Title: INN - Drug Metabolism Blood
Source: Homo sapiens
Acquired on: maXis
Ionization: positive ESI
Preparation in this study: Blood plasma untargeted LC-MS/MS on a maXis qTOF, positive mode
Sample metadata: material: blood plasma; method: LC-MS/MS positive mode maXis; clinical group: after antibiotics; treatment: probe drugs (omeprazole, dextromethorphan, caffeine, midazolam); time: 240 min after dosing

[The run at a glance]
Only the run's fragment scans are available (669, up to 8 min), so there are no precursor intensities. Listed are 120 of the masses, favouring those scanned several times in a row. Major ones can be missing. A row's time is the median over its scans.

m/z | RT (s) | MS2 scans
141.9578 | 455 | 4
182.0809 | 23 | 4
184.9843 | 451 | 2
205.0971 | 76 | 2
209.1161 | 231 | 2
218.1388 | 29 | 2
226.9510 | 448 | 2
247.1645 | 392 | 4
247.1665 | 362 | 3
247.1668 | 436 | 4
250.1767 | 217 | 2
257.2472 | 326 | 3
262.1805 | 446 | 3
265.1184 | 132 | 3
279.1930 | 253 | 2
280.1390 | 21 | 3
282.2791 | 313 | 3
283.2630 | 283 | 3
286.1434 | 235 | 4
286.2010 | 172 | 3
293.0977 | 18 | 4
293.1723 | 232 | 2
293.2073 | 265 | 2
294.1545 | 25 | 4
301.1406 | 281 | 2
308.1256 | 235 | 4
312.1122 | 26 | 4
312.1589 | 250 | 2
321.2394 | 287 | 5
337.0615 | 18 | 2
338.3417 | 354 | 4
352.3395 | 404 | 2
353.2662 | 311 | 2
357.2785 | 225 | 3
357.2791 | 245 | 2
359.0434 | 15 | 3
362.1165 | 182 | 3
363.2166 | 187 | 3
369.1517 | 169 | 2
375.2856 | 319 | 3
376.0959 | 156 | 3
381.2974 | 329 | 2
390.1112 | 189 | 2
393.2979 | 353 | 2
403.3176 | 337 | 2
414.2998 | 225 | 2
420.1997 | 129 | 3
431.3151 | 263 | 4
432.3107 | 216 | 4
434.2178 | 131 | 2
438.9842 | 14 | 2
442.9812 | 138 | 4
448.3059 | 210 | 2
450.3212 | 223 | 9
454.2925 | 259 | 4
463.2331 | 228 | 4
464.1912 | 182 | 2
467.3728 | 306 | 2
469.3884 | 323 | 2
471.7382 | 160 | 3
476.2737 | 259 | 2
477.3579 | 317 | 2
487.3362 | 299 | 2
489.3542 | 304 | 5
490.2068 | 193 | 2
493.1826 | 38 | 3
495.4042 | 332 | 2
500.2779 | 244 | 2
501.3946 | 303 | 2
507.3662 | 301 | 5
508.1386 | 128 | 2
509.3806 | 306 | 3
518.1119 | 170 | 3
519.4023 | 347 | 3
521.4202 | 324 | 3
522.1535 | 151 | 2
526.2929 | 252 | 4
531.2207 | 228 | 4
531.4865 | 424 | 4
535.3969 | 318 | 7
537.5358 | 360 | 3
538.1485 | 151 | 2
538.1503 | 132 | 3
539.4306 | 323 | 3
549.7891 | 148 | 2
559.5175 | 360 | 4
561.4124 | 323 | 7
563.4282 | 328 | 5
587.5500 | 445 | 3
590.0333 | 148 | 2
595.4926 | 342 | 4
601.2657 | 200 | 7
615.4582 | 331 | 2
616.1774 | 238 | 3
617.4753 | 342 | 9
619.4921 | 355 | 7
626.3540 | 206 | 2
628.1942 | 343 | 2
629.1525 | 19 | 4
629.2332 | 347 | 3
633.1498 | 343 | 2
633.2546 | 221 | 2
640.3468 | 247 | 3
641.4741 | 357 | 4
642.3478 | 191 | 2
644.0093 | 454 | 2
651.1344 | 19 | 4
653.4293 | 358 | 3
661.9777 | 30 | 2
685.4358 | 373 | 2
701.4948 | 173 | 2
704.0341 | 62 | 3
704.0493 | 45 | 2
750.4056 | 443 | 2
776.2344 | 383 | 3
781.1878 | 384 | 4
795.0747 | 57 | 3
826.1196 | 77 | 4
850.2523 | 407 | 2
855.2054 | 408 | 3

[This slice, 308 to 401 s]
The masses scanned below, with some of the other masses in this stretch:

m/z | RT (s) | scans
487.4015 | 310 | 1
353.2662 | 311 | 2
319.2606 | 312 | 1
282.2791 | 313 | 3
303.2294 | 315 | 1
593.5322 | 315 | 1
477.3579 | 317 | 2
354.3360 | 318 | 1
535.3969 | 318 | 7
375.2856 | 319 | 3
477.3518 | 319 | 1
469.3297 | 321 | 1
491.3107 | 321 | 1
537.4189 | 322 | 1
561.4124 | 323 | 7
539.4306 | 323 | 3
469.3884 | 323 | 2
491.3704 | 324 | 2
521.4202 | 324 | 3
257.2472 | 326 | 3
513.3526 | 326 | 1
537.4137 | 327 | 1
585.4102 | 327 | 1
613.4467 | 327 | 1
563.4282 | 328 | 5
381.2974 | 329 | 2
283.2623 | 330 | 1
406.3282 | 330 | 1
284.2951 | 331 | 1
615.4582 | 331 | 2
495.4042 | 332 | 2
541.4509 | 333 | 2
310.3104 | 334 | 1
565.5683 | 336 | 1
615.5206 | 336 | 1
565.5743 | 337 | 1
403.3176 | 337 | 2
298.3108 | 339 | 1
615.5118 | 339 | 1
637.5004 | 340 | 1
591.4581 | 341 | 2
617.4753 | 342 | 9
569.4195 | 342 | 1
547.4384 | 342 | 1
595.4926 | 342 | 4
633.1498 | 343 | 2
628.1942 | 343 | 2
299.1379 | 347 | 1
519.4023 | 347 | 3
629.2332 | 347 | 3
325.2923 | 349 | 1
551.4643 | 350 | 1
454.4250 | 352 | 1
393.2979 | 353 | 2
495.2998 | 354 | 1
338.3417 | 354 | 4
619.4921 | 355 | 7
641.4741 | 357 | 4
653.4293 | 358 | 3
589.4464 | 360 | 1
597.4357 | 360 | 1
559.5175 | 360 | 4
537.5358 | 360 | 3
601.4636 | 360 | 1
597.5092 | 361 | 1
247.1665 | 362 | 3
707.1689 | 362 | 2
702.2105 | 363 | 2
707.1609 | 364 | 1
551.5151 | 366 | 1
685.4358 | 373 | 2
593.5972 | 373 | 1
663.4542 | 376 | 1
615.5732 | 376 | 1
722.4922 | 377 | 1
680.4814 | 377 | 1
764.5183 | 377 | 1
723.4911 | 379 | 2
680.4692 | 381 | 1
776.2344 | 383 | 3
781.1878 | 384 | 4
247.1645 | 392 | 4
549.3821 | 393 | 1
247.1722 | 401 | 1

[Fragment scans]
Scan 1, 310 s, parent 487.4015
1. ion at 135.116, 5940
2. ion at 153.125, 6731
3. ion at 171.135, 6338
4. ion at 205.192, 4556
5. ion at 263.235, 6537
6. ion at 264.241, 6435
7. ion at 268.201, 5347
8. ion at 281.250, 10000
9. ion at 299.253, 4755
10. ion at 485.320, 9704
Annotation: The ion is C28H55O6+. A better scan would help confirm this.

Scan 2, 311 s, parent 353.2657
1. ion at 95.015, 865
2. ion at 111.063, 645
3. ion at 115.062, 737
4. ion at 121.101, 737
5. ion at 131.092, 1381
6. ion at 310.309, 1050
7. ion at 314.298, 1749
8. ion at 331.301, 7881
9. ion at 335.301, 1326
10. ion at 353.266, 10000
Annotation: The ion is C19H38NaO4+. Another ion of the same compound would help confirm this. Some main peaks are unassigned, so the spectrum may be mixed.

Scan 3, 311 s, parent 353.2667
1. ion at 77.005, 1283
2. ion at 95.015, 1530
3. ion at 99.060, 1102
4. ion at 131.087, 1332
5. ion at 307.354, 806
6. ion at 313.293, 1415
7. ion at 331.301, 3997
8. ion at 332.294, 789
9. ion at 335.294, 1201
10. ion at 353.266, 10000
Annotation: The ion is C19H38NaO4+. Another ion of the same compound would help confirm this. Some main peaks are unassigned, so the spectrum may be mixed.

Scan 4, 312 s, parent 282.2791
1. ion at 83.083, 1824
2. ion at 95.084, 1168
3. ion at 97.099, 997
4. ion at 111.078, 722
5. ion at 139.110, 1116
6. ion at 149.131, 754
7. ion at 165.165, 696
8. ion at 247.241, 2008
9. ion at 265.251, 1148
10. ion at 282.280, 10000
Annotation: A weak lead: FA 18:1 amide, C18H35NO, [M+H]+.
Peaks:
282.280: C18H36NO+ precursor
265.251: C18H33O+ (loss of NH3)
247.241: C18H31+ (loss of H2O + NH3)
149.131: C11H17+
139.110: C9H15O+ (loss of C9H21N)
111.078: C7H11O+ (loss of C11H25N)
97.099: C7H13+ (loss of C11H23NO)
95.084: C7H11+ (loss of C11H25NO)
83.083: C6H11+ (loss of C12H25NO)

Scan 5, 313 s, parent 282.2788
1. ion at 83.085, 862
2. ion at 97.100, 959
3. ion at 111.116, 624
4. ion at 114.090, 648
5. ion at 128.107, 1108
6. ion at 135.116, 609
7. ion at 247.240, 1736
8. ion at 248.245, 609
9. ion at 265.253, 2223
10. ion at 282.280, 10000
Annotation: A weak lead: FA 18:1 amide, C18H35NO, [M+H]+.
Peaks:
282.280: C18H36NO+ precursor
265.253: C18H33O+ (loss of NH3)
247.240: C18H31+ (loss of H2O + NH3)
135.116: C10H15+
128.107: C7H14NO+ (loss of C11H22)
114.090: C6H12NO+ (loss of C12H24)
111.116: C8H15+ (loss of C10H21NO)
97.100: C7H13+ (loss of C11H23NO)
83.085: C6H11+ (loss of C12H25NO)

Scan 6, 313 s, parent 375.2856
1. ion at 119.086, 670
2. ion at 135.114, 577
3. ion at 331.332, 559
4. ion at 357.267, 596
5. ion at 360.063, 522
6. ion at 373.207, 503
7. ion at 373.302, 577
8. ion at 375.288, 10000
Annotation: Best ion formula, uncertain: C22H40NaO3+. Another ion of the same compound would help confirm this.

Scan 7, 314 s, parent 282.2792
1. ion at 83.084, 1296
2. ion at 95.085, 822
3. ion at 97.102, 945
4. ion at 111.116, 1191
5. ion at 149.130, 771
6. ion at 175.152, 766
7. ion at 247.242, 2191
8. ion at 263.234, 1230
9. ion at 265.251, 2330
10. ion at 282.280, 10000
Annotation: Probably FA 18:1 amide, C18H35NO, as [M+H]+.
Peaks:
282.280: C18H36NO+ precursor
265.251: C18H33O+ (loss of NH3)
247.242: C18H31+ (loss of H2O + NH3)
111.116: C8H15+ (loss of C10H21NO)
97.102: C7H13+ (loss of C11H23NO)
95.085: C7H11+ (loss of C11H25NO)
83.084: C6H11+ (loss of C12H25NO)

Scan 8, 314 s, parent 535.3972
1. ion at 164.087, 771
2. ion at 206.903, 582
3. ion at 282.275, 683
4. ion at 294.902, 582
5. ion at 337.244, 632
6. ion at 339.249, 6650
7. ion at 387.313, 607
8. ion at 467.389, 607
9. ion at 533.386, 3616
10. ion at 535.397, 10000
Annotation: Best ion formula, uncertain: C32H55O6+. A better scan would help confirm this.
Peaks:
535.397: C32H55O6+ precursor
387.313: C22H43O5+ (loss of C10H12O)
339.249: C20H35O4+ (loss of C12H20O2)

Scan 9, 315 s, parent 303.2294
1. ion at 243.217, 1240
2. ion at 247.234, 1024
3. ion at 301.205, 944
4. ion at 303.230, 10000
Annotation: The ion is C18H32NaO2+. Another ion of the same compound would help confirm this.

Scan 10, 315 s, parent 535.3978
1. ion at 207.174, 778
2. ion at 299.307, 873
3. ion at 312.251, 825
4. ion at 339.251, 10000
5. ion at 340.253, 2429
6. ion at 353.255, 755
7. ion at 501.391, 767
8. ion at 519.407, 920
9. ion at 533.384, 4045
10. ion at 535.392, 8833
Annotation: Best ion formula, uncertain: C32H55O6+. A better scan would help confirm this.
Peaks:
535.392: C32H55O6+ precursor
339.251: C20H35O4+ (loss of C12H20O2)
207.174: C14H23O+

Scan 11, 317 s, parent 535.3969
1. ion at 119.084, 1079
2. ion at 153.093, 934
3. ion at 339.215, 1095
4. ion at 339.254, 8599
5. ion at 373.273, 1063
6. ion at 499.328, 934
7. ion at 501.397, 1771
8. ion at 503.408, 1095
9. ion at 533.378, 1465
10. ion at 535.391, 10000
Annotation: Best ion formula, uncertain: C32H55O6+. A better scan would help confirm this.
Peaks:
535.391: C32H55O6+ precursor
373.273: C24H37O3+ (loss of C8H18O3)
339.254: C20H35O4+ (loss of C12H20O2)
339.215: C19H31O5+ (loss of C13H24O)
119.084: C9H11+

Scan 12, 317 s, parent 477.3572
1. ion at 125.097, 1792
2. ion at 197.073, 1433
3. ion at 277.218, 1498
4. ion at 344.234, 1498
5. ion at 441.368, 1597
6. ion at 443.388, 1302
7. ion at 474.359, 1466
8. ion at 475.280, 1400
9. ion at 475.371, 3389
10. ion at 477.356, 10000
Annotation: Best ion formula, uncertain: C29H49O5+. A better scan would help confirm this.

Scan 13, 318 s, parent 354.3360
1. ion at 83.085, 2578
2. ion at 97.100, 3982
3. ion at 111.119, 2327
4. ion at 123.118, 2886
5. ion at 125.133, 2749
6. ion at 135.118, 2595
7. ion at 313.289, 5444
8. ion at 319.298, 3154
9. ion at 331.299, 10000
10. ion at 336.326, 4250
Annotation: Best ion formula, uncertain: C22H44NO2+.
Peaks:
336.326: C22H42NO+ (loss of H2O)
319.298: C22H39O+ (loss of H2O + NH3)
135.118: C10H15+
125.133: C9H17+
123.118: C9H15+
97.100: C7H13+
83.085: C6H11+

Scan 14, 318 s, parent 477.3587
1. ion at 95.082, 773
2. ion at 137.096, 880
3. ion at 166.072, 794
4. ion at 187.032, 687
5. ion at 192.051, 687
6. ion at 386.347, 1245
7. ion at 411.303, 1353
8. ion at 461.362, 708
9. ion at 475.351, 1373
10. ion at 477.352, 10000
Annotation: Best ion formula, uncertain: C29H49O5+. A better scan would help confirm this.

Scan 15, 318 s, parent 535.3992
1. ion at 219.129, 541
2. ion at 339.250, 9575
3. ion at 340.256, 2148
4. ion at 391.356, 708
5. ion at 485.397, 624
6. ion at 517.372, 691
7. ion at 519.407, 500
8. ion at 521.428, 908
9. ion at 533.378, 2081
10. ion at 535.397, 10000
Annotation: Best ion formula, uncertain: C32H55O6+. A better scan would help confirm this.
Peaks:
535.397: C32H55O6+ precursor
391.356: C26H47O2+ (loss of C6H8O4)
339.250: C20H35O4+ (loss of C12H20O2)

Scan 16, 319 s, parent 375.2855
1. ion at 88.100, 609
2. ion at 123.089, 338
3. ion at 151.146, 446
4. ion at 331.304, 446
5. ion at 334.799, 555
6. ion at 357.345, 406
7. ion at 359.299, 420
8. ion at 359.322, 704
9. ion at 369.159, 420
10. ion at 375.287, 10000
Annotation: Best ion formula, uncertain: C22H40NaO3+. Another ion of the same compound would help confirm this.

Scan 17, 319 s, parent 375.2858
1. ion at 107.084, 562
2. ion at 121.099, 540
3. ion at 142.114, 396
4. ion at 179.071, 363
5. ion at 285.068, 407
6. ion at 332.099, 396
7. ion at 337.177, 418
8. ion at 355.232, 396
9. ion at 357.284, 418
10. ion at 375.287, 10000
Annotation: Best ion formula, uncertain: C22H40NaO3+. Another ion of the same compound would help confirm this.

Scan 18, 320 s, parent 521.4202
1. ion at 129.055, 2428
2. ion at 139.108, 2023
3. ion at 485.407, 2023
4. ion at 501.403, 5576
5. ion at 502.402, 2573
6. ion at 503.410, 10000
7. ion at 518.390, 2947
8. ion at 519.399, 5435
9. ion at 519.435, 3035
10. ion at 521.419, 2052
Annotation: Best ion formula, uncertain: C32H57O5+. A better scan would help confirm this. Some main peaks are unassigned, so the spectrum may be mixed.

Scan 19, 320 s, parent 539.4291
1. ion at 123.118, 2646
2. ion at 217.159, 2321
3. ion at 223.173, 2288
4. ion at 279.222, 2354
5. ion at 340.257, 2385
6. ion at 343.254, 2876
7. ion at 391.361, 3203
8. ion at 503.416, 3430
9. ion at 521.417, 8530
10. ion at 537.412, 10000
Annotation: Best ion formula, uncertain: C32H59O6+. A better scan would help confirm this.

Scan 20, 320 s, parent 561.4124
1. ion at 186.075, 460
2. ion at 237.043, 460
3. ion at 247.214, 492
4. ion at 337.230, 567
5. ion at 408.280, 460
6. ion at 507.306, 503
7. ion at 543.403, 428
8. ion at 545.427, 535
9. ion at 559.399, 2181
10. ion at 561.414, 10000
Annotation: Best ion formula, uncertain: C32H58NaO6+. A better scan would help confirm this.

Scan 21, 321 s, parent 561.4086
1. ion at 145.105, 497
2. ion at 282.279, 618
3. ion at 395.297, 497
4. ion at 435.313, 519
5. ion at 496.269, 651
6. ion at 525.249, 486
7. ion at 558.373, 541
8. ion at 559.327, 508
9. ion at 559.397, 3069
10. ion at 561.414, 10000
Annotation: Best ion formula, uncertain: C32H58NaO6+. A better scan would help confirm this.

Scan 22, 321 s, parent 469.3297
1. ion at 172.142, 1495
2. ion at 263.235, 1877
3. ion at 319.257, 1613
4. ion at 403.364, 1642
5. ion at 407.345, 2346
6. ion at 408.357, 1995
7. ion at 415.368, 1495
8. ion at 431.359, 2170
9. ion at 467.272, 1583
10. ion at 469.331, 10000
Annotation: Best ion formula, uncertain: C28H46NaO4+. Another ion of the same compound would help confirm this. Some main peaks are unassigned, so the spectrum may be mixed.

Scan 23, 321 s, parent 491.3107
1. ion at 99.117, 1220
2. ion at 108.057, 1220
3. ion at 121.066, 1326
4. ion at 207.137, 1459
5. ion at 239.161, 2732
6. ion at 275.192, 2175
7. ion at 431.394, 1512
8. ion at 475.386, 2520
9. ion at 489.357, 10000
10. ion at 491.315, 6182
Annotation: By mass alone: 99.117 C7H15+. Formula: undetermined. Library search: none.

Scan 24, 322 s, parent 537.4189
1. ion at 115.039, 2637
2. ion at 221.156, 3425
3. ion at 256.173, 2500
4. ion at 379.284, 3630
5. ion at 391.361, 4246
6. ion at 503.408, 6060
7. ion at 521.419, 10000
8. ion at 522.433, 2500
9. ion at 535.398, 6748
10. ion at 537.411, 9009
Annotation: Losses from the precursor: C6H10O4 to 391.361. Formula: undetermined. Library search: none.

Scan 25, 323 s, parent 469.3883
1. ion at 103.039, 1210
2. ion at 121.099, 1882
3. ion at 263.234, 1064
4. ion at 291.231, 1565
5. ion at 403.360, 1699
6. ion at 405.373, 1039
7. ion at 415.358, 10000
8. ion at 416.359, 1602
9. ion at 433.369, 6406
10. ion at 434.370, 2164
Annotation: Best ion formula, uncertain: C28H53O5+.
Peaks:
433.369: C28H49O3+ (loss of 2 H2O)
415.358: C28H47O2+ (loss of 3 H2O)
405.373: C27H49O2+ (loss of CH2O2 + H2O)
403.360: C27H47O2+
263.234: C18H31O+
121.099: C9H13+
103.039: C4H7O3+

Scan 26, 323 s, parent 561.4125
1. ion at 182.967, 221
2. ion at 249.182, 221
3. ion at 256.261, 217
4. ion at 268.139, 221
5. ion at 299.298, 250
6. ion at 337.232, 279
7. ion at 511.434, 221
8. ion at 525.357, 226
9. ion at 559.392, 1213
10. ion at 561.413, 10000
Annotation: Best ion formula, uncertain: C32H58NaO6+. A better scan would help confirm this.

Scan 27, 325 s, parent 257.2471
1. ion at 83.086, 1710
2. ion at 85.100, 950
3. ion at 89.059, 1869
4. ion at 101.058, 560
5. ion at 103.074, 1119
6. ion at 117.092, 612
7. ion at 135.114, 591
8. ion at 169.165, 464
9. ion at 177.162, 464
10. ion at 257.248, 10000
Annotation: Likely formula C16H32O2 ([M+H]+, ion C16H33O2+). Likely class: Fatty Acyls.
Chance of each structure for C16H32O2 [M+H]+:
Ethyl myristate, CCCCCCCCCCCCCC(=O)OCC, p=0.23
Methyl pentadecanoate, CCCCCCCCCCCCCCC(=O)OC, p=0.11
Palmitic acid, CCCCCCCCCCCCCCCC(=O)O, p=0.06
Dodecyl butyrate, CCCCCCCCCCCCOC(=O)CCC, p=0.04
none of these, p=0.56
Peaks:
257.248: C16H33O2+ precursor
177.162: C13H21+
117.092: C6H13O2+ (loss of C10H20)
103.074: C5H11O2+ (loss of C11H22)
101.058: C5H9O2+ (loss of C11H24)
85.100: C6H13+ (loss of C10H20O2)
83.086: C6H11+ (loss of C10H22O2)

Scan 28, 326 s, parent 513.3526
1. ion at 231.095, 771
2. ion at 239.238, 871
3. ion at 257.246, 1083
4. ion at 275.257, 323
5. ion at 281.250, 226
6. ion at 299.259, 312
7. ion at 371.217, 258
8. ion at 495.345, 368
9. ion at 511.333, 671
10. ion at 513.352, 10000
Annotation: Best ion formula, uncertain: C30H50NaO5+. Another ion of the same compound would help confirm this.
Peaks:
513.352: C30H50NaO5+ precursor
495.345: C30H48NaO4+ (loss of H2O)
371.217: C21H32NaO4+ (loss of C9H18O)
299.259: C18H35O3+
275.257: C16H35O3+
257.246: C16H33O2+
239.238: C16H31O+
231.095: C12H16NaO3+

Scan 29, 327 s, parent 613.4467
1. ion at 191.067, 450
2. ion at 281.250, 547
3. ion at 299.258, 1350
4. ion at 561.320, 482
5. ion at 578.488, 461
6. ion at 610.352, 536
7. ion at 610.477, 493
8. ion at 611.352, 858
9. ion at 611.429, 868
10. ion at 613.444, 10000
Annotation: Best ion formula, uncertain: C38H61O6+. A better scan would help confirm this.

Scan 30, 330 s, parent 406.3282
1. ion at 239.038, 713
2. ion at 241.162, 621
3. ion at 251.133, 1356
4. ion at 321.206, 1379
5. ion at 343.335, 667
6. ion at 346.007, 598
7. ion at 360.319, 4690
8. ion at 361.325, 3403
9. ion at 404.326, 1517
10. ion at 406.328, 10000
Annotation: Best ion formula, uncertain: C25H44NO3+. A better scan would help confirm this.

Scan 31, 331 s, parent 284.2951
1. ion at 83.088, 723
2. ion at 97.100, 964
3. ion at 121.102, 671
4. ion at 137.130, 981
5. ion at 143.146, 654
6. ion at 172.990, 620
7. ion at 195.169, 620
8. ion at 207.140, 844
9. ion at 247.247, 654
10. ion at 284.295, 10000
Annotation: The ion is C18H38NO+.

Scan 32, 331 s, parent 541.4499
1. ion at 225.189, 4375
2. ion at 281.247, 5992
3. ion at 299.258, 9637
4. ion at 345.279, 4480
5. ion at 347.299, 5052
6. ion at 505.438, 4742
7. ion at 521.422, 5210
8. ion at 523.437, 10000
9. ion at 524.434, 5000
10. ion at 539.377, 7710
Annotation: Best ion formula, uncertain: C32H61O6+. A better scan would help confirm this.

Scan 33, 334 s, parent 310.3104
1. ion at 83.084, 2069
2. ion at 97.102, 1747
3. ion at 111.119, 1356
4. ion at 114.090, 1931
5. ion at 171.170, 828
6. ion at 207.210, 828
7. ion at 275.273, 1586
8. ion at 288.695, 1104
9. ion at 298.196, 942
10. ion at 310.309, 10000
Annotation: Best ion formula, uncertain: C20H40NO+.
Peaks:
310.309: C20H40NO+ precursor
275.273: C20H35+ (loss of H2O + NH3)
207.210: C15H27+ (loss of C5H13NO)
114.090: C6H12NO+ (loss of C14H28)
97.102: C7H13+
83.084: C6H11+

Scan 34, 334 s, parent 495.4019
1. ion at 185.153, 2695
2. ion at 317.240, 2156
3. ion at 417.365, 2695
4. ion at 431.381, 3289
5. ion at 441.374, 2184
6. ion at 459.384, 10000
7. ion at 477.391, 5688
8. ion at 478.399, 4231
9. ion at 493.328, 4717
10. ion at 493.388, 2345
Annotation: Best ion formula, uncertain: C30H55O5+. A better scan would help confirm this.
Peaks:
477.391: C30H53O4+ (loss of H2O)
459.384: C30H51O3+ (loss of 2 H2O)
441.374: C30H49O2+ (loss of 3 H2O)
431.381: C29H51O2+ (loss of CH2O2 + H2O)
185.153: C11H21O2+

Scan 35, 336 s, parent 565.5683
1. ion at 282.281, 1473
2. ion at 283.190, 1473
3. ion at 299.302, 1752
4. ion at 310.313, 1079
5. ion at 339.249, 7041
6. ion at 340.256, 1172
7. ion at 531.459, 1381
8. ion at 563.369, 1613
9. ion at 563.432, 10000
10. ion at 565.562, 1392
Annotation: The ion is C36H73N2O2+. A better scan would help confirm this. Some main peaks are unassigned, so the spectrum may be mixed.

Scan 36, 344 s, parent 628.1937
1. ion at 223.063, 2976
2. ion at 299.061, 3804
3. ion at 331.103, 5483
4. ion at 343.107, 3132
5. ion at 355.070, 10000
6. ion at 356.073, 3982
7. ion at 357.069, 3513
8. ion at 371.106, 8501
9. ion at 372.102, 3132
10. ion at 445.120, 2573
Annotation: Best ion formula, uncertain: C27H34NO16+.
Peaks:
343.107: C26H15O+
331.103: C14H19O9+
299.061: C9H15O11+

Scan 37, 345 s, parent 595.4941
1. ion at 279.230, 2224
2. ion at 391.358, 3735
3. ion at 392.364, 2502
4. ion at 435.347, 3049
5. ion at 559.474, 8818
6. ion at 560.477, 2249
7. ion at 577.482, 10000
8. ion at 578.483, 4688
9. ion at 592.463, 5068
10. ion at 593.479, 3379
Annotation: Best ion formula, uncertain: C36H67O6+.
Peaks:
577.482: C36H65O5+ (loss of H2O)
559.474: C36H63O4+ (loss of 2 H2O)
435.347: C27H47O4+ (loss of C9H20O2)
391.358: C26H47O2+
279.230: C18H31O2+

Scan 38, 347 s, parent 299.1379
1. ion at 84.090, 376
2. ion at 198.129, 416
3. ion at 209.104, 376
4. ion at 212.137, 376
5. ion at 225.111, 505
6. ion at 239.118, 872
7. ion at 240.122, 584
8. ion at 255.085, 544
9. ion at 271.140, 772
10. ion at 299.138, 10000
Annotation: Best ion formula, uncertain: C17H19N2O3+. A better scan would help confirm this.
Peaks:
299.138: C17H19N2O3+ precursor
271.140: C16H19N2O2+ (loss of CO)
239.118: C15H15N2O+ (loss of C2H4O2)
209.104: C14H13N2+ (loss of C3H6O3)
198.129: C14H16N+ (loss of C3H3NO3)

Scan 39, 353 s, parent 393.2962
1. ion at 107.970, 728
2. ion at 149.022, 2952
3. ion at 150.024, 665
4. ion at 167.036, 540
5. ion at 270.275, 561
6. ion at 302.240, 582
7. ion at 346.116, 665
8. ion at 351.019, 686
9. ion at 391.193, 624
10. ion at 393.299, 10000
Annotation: Best ion formula, uncertain: C24H41O4+. A better scan would help confirm this.

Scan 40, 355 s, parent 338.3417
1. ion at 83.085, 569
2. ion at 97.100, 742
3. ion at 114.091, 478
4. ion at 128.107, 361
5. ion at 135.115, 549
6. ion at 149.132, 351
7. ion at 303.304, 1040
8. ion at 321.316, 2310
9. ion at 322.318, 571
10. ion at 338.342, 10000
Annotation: Lipid FA 22:1 amide (C22H43NO, [M+H]+), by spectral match. Class: fatty acid amide.
Peaks:
338.342: C22H44NO+ precursor
321.316: C22H41O+ (loss of NH3)
303.304: C22H39+ (loss of H2O + NH3)
149.132: C11H17+
135.115: C10H15+
128.107: C7H14NO+
114.091: C6H12NO+
97.100: C7H13+
83.085: C6H11+

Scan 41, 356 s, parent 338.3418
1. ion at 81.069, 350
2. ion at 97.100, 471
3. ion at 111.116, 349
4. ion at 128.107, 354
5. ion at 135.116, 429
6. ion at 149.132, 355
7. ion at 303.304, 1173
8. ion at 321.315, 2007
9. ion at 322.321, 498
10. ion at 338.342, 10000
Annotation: [M+H]+ of FA 22:1 amide, C22H43NO; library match, given at the level the spectrum supports. Compound class: fatty acid amide.
Peaks:
338.342: C22H44NO+ precursor
321.315: C22H41O+ (loss of NH3)
303.304: C22H39+ (loss of H2O + NH3)
149.132: C11H17+
135.116: C10H15+
128.107: C7H14NO+
111.116: C8H15+
97.100: C7H13+
81.069: C6H9+

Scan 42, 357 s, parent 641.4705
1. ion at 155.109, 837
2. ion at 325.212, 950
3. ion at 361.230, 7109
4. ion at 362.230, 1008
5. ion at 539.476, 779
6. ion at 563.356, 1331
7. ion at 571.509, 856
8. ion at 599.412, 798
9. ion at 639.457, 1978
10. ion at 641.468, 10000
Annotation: Best ion formula, uncertain: C40H65O6+. A better scan would help confirm this.

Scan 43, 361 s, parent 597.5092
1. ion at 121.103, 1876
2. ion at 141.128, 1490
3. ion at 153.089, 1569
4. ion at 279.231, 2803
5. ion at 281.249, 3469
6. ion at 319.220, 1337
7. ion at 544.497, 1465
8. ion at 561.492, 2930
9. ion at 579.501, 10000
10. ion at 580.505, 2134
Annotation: Best ion formula, uncertain: C36H69O6+.

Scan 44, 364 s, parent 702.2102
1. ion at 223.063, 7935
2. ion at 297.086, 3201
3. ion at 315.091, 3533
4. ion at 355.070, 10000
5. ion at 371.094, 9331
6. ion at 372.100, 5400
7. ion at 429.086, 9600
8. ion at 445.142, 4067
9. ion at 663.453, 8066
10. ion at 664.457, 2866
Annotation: Likely siloxane background ion. A better scan would help confirm this.

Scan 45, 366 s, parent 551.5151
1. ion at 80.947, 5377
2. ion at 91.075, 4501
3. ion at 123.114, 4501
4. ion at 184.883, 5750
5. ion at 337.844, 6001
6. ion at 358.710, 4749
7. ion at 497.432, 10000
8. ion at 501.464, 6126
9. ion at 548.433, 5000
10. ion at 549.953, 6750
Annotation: By mass alone: 91.075 C4H11O2+. Formula: undetermined. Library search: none.

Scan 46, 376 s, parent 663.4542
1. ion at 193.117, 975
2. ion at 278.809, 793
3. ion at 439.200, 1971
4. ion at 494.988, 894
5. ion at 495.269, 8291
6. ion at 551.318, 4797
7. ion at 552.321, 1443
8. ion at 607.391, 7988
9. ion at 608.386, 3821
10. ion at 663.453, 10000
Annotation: The ion is C42H64O4P+.

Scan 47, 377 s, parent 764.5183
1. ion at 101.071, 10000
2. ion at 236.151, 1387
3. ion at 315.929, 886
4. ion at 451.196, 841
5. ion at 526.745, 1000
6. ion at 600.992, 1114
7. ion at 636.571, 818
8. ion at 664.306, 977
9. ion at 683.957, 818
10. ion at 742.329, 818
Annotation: Best ion formula, uncertain: C43H75NO8P+. A better scan would help confirm this. Some main peaks are unassigned, so the spectrum may be mixed.

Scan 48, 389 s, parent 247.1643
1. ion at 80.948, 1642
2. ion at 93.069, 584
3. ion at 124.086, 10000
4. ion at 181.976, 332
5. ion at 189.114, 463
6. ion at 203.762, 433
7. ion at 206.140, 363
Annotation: The ion is C12H19N6+.
Peaks:
189.114: C10H13N4+ (loss of C2H6N2)
124.086: C6H10N3+ (loss of C6H9N3)
93.069: C7H9+ (loss of C5H10N6)

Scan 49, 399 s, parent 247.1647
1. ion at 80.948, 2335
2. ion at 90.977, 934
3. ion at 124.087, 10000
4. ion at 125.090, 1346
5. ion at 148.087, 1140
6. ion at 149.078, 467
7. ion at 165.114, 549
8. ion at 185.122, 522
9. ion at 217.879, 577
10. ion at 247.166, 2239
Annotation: The ion is C12H19N6+.
Peaks:
247.166: C12H19N6+ precursor
165.114: C8H13N4+ (loss of C4H6N2)
148.087: C8H10N3+ (loss of C4H9N3)
124.087: C6H10N3+ (loss of C6H9N3)

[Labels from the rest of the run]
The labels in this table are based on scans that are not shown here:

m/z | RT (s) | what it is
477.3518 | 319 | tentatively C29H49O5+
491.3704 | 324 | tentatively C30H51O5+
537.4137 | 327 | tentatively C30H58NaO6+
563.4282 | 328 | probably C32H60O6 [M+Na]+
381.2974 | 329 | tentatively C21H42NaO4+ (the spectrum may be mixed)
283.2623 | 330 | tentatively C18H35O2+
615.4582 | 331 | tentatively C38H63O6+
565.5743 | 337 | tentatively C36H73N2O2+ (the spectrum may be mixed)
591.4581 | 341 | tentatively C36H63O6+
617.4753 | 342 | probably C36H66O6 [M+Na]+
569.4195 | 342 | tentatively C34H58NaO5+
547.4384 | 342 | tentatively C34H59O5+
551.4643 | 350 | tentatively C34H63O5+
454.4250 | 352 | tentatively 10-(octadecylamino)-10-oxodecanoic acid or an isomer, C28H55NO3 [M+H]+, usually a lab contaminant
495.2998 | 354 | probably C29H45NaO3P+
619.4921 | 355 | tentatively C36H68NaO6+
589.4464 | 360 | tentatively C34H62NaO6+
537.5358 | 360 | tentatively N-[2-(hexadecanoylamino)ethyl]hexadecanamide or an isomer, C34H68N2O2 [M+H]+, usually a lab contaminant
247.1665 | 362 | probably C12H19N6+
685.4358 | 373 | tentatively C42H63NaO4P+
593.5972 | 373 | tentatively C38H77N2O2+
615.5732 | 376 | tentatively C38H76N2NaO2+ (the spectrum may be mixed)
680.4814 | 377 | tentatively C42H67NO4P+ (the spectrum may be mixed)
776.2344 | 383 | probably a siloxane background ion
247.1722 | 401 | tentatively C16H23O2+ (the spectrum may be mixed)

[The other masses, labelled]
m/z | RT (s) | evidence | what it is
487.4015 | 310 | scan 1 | probably C28H55O6+
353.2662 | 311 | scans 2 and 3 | probably C19H38NaO4+ (the spectrum may be mixed)
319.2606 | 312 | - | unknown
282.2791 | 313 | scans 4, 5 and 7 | likely FA 18:1 amide, C18H35NO [M+H]+, usually a lab contaminant
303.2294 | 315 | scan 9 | probably C18H32NaO2+
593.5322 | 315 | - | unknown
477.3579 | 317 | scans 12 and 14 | tentatively C29H49O5+
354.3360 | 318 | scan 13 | tentatively C22H44NO2+
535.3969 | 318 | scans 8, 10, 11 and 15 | tentatively C32H55O6+
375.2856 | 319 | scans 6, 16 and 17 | tentatively C22H40NaO3+
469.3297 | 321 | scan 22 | tentatively C28H46NaO4+ (the spectrum may be mixed)
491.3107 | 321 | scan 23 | unknown
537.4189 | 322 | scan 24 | unknown
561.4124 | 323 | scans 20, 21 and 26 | tentatively C32H58NaO6+
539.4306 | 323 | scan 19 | tentatively C32H59O6+
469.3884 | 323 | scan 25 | tentatively C28H53O5+
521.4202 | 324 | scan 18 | tentatively C32H57O5+ (the spectrum may be mixed)
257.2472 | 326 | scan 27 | probably C16H32O2 [M+H]+
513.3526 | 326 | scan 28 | tentatively C30H50NaO5+
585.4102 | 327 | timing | probably [M+2Na-H]+ of the molecule that gives 563.4282 (C32H60O6)
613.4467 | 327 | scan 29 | tentatively C38H61O6+
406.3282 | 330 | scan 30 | tentatively C25H44NO3+
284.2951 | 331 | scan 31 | probably C18H38NO+
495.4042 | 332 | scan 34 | tentatively C30H55O5+
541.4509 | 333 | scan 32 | tentatively C32H61O6+
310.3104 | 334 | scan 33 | tentatively C20H40NO+
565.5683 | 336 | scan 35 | probably C36H73N2O2+ (the spectrum may be mixed)
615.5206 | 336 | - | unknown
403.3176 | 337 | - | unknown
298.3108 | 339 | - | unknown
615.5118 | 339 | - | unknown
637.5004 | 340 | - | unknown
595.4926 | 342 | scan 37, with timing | probably [M+H]+ of the molecule that gives 617.4753 (C36H66O6)
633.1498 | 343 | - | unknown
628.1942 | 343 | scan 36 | tentatively C27H34NO16+
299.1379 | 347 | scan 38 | tentatively C17H19N2O3+
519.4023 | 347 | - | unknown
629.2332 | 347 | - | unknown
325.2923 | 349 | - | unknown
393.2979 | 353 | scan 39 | tentatively C24H41O4+
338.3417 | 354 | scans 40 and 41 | putatively FA 22:1 amide, C22H43NO [M+H]+, usually a lab contaminant
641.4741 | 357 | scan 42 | tentatively C40H65O6+
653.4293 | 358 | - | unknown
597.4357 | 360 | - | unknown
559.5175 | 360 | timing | probably [M+Na]+ of the molecule that gives 537.5358 (tentatively N-[2-(hexadecanoylamino)ethyl]hexadecanamide or an isomer), usually a lab contaminant
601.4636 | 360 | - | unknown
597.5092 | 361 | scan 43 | tentatively C36H69O6+
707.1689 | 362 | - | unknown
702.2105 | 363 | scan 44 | probably a siloxane background ion
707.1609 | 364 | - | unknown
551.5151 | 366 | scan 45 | unknown
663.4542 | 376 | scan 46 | probably C42H64O4P+
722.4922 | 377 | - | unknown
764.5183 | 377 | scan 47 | tentatively C43H75NO8P+ (the spectrum may be mixed)
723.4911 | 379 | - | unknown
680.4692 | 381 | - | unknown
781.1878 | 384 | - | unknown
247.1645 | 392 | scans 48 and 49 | C12H19N6+
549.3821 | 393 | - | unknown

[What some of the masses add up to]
- At 328 s, 2 masses probably come from one molecule, C32H60O6: 563.4282 [M+Na]+ and 585.4102 [M+2Na-H]+.
- At 342 s, 2 masses probably come from one molecule, C36H66O6: 617.4753 [M+Na]+ and 595.4926 [M+H]+.
- At 360 s, 2 masses probably come from one molecule, tentatively N-[2-(hexadecanoylamino)ethyl]hexadecanamide or an isomer (C34H68N2O2), usually a lab contaminant: 537.5358 [M+H]+ and 559.5175 [M+Na]+.